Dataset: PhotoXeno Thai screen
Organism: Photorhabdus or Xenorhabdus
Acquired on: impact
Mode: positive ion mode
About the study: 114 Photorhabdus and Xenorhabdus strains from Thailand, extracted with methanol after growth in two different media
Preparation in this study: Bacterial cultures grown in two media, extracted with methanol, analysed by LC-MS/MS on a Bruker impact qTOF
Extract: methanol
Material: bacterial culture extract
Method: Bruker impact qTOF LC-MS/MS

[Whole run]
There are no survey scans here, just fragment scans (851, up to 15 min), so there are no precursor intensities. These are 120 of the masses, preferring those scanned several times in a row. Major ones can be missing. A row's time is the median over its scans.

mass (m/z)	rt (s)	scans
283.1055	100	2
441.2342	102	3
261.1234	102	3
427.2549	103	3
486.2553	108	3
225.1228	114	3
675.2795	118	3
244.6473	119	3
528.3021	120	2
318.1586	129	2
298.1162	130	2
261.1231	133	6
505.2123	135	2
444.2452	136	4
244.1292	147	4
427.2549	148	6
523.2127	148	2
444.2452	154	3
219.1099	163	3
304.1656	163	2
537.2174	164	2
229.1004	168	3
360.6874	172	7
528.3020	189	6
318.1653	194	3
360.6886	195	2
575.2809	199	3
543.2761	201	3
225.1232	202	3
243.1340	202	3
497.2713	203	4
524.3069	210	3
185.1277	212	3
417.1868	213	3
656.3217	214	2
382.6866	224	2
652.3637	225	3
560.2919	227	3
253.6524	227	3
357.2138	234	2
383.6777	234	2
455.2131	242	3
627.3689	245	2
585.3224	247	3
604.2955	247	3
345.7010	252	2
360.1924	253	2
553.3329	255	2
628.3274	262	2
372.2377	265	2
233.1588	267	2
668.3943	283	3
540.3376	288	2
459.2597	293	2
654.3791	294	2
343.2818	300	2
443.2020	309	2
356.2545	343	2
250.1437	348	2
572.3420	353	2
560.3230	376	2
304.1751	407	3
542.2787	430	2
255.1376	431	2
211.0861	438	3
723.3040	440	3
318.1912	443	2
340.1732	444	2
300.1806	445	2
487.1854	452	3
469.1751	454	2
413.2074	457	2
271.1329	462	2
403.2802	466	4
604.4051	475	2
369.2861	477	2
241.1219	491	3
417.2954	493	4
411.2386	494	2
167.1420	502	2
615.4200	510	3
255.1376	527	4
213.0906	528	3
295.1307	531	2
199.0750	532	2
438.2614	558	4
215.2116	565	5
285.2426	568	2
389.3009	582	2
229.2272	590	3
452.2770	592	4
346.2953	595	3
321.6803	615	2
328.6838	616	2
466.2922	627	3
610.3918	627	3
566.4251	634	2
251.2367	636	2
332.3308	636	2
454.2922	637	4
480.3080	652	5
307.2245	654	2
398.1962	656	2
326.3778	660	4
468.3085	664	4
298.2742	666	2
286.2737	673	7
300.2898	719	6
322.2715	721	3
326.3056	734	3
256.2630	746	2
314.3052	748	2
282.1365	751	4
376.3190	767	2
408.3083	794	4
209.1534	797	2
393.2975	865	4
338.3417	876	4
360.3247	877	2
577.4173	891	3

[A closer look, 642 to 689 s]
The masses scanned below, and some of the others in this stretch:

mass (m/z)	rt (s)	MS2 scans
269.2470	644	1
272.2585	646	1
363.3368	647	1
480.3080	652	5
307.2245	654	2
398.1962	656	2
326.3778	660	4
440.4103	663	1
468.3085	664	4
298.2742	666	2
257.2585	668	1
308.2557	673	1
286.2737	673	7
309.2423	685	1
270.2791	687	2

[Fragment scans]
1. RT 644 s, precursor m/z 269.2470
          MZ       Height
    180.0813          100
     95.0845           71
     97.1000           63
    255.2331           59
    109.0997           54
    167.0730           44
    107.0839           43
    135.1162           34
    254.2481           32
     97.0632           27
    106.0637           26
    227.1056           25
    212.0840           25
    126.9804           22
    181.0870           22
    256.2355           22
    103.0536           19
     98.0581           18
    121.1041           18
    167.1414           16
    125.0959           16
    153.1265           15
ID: Ion formula probably C17H33O2+. Some main peaks are unassigned, so the spectrum may be mixed.

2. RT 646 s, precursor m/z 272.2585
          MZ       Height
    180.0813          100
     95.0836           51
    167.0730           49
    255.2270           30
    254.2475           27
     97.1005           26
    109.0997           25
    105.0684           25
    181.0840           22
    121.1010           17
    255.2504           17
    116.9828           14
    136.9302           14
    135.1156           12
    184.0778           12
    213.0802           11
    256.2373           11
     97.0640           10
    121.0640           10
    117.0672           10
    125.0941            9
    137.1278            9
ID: Ion formula probably C16H34NO2+.

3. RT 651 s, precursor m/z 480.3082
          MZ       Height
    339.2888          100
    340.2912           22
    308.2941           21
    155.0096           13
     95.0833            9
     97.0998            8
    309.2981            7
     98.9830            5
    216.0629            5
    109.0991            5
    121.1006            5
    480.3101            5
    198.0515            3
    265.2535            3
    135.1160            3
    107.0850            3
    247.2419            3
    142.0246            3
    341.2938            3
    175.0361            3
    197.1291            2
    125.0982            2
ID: Tentative: LPE 18:1 (C23H46NO7P, [M+H]+). Double-bond position and branching are not determined.
Peak assignments:
95.0833 C7H11+
97.0998 C7H13+
98.9830 H4O4P+
107.0850 C8H11+
109.0991 C8H13+
121.1006 C9H13+
135.1160 C10H15+
155.0096 C3H8O5P+
247.2419 C18H31+
265.2535 C18H33O+
308.2941 C20H38NO+
339.2888 C21H39O3+
480.3101 C23H47NO7P+ (precursor)

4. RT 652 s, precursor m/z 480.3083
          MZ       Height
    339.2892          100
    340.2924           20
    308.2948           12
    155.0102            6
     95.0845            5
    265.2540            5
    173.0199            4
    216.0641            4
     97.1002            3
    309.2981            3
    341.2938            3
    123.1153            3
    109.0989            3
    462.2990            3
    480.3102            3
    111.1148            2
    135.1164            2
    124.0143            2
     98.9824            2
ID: Lipid LPE 18:1 (C23H46NO7P, [M+H]+), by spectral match. The chain is known only by its carbons and double bonds.
Peak assignments:
95.0845 C7H11+
97.1002 C7H13+
98.9824 H4O4P+
109.0989 C8H13+
111.1148 C8H15+
135.1164 C10H15+
173.0199 C3H10O6P+
308.2948 C20H38NO+
339.2892 C21H39O3+
480.3102 C23H47NO7P+ (precursor)

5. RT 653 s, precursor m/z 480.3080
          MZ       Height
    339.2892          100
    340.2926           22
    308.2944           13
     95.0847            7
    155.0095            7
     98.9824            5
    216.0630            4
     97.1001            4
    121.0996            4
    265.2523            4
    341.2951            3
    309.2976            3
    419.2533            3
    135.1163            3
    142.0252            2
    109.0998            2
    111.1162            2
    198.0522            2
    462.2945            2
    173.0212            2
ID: lysophosphatidylethanolamine; LPE 18:1; C23H46NO7P; [M+H]+. Double-bond position and branching are not determined.
Peak assignments:
95.0847 C7H11+
98.9824 H4O4P+
155.0095 C3H8O5P+
308.2944 C20H38NO+
339.2892 C21H39O3+

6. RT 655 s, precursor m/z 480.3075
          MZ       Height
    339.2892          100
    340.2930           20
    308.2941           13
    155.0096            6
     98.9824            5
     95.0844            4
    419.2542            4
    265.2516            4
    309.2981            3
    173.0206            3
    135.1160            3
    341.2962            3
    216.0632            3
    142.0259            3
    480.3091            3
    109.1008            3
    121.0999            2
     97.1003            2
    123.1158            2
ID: Lipid: LPE 18:1 (C23H46NO7P, [M+H]+). The chain is known only by its carbons and double bonds.
Peak assignments:
95.0844 C7H11+
98.9824 H4O4P+
155.0096 C3H8O5P+
308.2941 C20H38NO+
339.2892 C21H39O3+
480.3091 C23H47NO7P+ (precursor)

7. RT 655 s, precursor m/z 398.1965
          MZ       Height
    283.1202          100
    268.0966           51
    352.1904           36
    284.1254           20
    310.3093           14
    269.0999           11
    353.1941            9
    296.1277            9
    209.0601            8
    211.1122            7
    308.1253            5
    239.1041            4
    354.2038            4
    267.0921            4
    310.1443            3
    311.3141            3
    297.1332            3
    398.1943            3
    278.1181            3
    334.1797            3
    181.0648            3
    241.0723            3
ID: C23H28NO5+; most likely C23H27NO5 as [M+H]+. No structure assigned.
Peak assignments:
209.0601 C14H9O2+
211.1122 C15H15O+
239.1041 C16H15O2+
268.0966 C16H14NO3+
296.1277 C18H18NO3+
308.1253 C19H18NO3+ loss of C4H10O2
352.1904 C22H26NO3+ loss of CH2O2
398.1943 C23H28NO5+ (precursor)

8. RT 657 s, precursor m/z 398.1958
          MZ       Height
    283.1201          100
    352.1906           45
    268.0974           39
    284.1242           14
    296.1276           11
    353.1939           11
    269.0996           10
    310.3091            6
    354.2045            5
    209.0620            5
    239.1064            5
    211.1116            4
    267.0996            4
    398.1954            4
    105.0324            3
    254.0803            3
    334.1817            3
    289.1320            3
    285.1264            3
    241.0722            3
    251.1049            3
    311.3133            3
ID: C23H28NO5+; most likely C23H27NO5 as [M+H]+. No structure assigned.
Peak assignments:
211.1116 C15H15O+
239.1064 C16H15O2+
268.0974 C16H14NO3+
296.1276 C18H18NO3+
352.1906 C22H26NO3+ loss of CH2O2
354.2045 C22H28NO3+ loss of CO2
398.1954 C23H28NO5+ (precursor)

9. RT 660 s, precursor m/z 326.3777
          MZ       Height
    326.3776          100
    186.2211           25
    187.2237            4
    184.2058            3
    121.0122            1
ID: Didecyl-dimethylammonium, CCCCCCCCCC[N+](C)(C)CCCCCCCCCC or a close isomer (C22H48N, [M]+).
Peak assignments:
184.2058 C12H26N+
186.2211 C12H28N+
326.3776 C22H48N+ (precursor)

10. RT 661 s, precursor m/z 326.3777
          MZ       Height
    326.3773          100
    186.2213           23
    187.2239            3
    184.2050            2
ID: Didecyl-dimethylammonium, CCCCCCCCCC[N+](C)(C)CCCCCCCCCC or a close isomer (C22H48N, [M]+). Likely class: Organonitrogen compounds.
Peak assignments:
184.2050 C12H26N+
186.2213 C12H28N+
326.3773 C22H48N+ (precursor)

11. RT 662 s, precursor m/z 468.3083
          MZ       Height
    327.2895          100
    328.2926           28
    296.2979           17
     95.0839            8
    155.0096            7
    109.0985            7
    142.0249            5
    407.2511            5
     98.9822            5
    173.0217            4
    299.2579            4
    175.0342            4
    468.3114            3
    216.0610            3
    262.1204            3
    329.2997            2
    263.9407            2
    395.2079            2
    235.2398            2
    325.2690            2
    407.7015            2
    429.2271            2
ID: Tentative: LPE 17:0 (C22H46NO7P, [M+H]+).
Peak assignments:
95.0839 C7H11+
109.0985 C8H13+
155.0096 C3H8O5P+
216.0610 C5H15NO6P+
327.2895 C20H39O3+

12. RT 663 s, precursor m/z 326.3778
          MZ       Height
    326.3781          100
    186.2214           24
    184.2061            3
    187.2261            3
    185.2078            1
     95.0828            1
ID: Didecyl-dimethylammonium, CCCCCCCCCC[N+](C)(C)CCCCCCCCCC or a close isomer (C22H48N, [M]+).
Peak assignments:
184.2061 C12H26N+
186.2214 C12H28N+
326.3781 C22H48N+ (precursor)

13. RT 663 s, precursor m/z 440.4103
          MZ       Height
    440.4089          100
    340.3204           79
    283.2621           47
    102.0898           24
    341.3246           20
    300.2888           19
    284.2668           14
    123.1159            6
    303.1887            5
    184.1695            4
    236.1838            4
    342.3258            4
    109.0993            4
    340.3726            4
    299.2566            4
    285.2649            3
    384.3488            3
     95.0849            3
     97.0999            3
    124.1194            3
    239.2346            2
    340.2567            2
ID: Formula candidates: C27H54NO3+ 0.44.

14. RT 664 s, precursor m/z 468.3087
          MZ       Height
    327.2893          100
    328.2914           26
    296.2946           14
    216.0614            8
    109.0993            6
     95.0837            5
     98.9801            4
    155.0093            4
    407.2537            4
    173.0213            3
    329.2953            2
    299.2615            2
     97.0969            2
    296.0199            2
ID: [M+H]+ of C22H46NO7P. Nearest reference: LPE 17:0; the fit is partial.
Peak assignments:
95.0837 C7H11+
109.0993 C8H13+
155.0093 C3H8O5P+
296.2946 C19H38NO+
327.2893 C20H39O3+
407.2537 C20H40O6P+ loss of C2H7NO

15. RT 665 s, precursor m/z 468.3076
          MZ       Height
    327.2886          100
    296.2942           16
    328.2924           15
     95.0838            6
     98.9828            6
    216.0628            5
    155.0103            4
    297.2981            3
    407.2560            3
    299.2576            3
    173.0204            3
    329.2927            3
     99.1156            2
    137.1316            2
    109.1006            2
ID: lysophosphatidylethanolamine; LPE 17:0; C22H46NO7P; [M+H]+. The spectrum gives chain length, not branching or attachment site.
Peak assignments:
95.0838 C7H11+
98.9828 H4O4P+
296.2942 C19H38NO+
327.2886 C20H39O3+

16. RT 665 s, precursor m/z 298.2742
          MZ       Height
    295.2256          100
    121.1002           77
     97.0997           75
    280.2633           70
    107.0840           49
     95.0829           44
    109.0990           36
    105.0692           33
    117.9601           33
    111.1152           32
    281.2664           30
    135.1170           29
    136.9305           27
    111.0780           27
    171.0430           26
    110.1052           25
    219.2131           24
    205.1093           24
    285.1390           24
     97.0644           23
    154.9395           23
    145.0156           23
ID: Ion formula probably C18H36NO2+.

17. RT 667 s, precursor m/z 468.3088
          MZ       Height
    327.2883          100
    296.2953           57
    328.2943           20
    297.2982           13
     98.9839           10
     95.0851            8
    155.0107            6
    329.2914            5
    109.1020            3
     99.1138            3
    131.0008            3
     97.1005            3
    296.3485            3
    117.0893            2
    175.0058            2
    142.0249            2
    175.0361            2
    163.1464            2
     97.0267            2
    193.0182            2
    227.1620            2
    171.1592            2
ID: Composition C22H47NO7P+; not identified further.
Peak assignments:
95.0851 C7H11+
98.9839 H4O4P+
296.2953 C19H38NO+
327.2883 C20H39O3+

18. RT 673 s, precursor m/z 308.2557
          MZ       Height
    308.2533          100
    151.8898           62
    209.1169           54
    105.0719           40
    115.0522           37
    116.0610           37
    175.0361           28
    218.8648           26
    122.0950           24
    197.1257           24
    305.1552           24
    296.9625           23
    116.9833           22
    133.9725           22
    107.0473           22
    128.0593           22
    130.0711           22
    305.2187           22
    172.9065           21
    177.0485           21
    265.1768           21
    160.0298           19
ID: Ion formula probably C19H34NO2+. Some main peaks are unassigned, so the spectrum may be mixed.

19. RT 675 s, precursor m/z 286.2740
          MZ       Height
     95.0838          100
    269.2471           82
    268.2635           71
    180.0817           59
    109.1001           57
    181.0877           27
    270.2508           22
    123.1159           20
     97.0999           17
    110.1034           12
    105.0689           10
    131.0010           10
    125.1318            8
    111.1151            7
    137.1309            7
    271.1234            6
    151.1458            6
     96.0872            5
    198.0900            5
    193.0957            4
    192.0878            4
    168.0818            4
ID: Ion formula probably C17H36NO2+.
Peak assignments:
95.0838 C7H11+
97.0999 C7H13+
105.0689 C8H9+
109.1001 C8H13+
111.1151 C8H15+
123.1159 C9H15+
125.1318 C9H17+
137.1309 C10H17+
151.1458 C11H19+
268.2635 C17H34NO+ loss of H2O
269.2471 C17H33O2+ loss of NH3

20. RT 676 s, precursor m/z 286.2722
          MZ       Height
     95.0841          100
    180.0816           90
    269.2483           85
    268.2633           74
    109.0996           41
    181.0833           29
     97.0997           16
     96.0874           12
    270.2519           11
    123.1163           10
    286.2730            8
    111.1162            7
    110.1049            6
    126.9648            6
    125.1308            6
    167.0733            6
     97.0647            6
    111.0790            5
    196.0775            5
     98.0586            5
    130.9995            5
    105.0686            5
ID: Ion formula probably C17H36NO2+.
Peak assignments:
95.0841 C7H11+
97.0647 C6H9O+
97.0997 C7H13+
98.0586 C5H8NO+
105.0686 C8H9+
109.0996 C8H13+
111.0790 C7H11O+
111.1162 C8H15+
123.1163 C9H15+
125.1308 C9H17+
268.2633 C17H34NO+ loss of H2O
269.2483 C17H33O2+ loss of NH3
286.2730 C17H36NO2+ (precursor)

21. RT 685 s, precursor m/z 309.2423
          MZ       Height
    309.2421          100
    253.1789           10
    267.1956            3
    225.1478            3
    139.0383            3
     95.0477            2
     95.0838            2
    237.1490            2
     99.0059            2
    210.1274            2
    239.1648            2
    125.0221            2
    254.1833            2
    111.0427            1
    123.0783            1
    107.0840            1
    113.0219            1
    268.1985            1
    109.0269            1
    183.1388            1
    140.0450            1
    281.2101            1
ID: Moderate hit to Photopyrone E, CCCCCCCCCCc1c(O)cc(CC(C)C)oc1=O; C19H32O3 as [M+H]+. The formula is firmer than the structure. Branching and double-bond position are not determined by this spectrum.
Peak assignments:
95.0477 C6H7O+
95.0838 C7H11+
99.0059 C4H3O3+
109.0269 C6H5O2+
111.0427 C6H7O2+
113.0219 C5H5O3+
125.0221 C6H5O3+
139.0383 C7H7O3+
183.1388 C11H19O2+
225.1478 C13H21O3+ loss of C6H12
237.1490 C14H21O3+ loss of C5H12
239.1648 C14H23O3+ loss of C5H10
253.1789 C15H25O3+ loss of C4H8
267.1956 C16H27O3+ loss of C3H6
309.2421 C19H33O3+ (precursor)

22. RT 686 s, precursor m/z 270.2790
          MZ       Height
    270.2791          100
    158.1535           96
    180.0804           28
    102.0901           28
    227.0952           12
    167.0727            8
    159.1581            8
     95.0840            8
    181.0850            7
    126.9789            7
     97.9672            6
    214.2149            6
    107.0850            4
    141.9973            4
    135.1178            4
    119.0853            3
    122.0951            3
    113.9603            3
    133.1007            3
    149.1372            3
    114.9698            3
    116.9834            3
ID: C17H36NO+; most likely C17H35NO as [M+H]+. No structure assigned. A better scan would help confirm this.
Peak assignments:
95.0840 C7H11+
102.0901 C5H12NO+
107.0850 C8H11+
158.1535 C9H20NO+
214.2149 C13H28NO+ loss of C4H8
270.2791 C17H36NO+ (precursor)
Structure candidates for C17H35NO [M+H]+, most likely first:
N-octylnonanamide, CCCCCCCCNC(=O)CCCCCCCC, p=0.11
N-(2-ethylhexyl)-3,5,5-trimethylhexanamide, CCCCC(CC)CNC(=O)CC(C)CC(C)(C)C, p=0.08
7-methyl-N-octyloctanamide, CCCCCCCCNC(=O)CCCCCC(C)C, p=0.05
not listed, p=0.76

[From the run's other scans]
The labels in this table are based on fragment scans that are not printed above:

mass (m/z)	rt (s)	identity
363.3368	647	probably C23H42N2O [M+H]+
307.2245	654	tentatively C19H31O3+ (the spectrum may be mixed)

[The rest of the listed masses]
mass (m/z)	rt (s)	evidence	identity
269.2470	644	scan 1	tentatively C17H33O2+ (the spectrum may be mixed)
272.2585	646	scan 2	tentatively C16H34NO2+
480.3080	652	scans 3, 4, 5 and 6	putatively LPE 18:1, C23H46NO7P [M+H]+
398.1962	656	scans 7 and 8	probably C23H27NO5 [M+H]+
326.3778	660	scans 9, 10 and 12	Didecyl-dimethylammonium or an isomer, C22H48N [M]+, usually a lab contaminant
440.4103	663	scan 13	no label
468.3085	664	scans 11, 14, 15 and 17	LPE 17:0, C22H46NO7P [M+H]+
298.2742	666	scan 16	tentatively C18H36NO2+
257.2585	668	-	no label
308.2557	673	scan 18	tentatively C19H34NO2+ (the spectrum may be mixed)
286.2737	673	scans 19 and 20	tentatively C17H36NO2+
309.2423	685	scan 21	tentatively Photopyrone E or an isomer, C19H32O3 [M+H]+
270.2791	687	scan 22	probably C17H35NO [M+H]+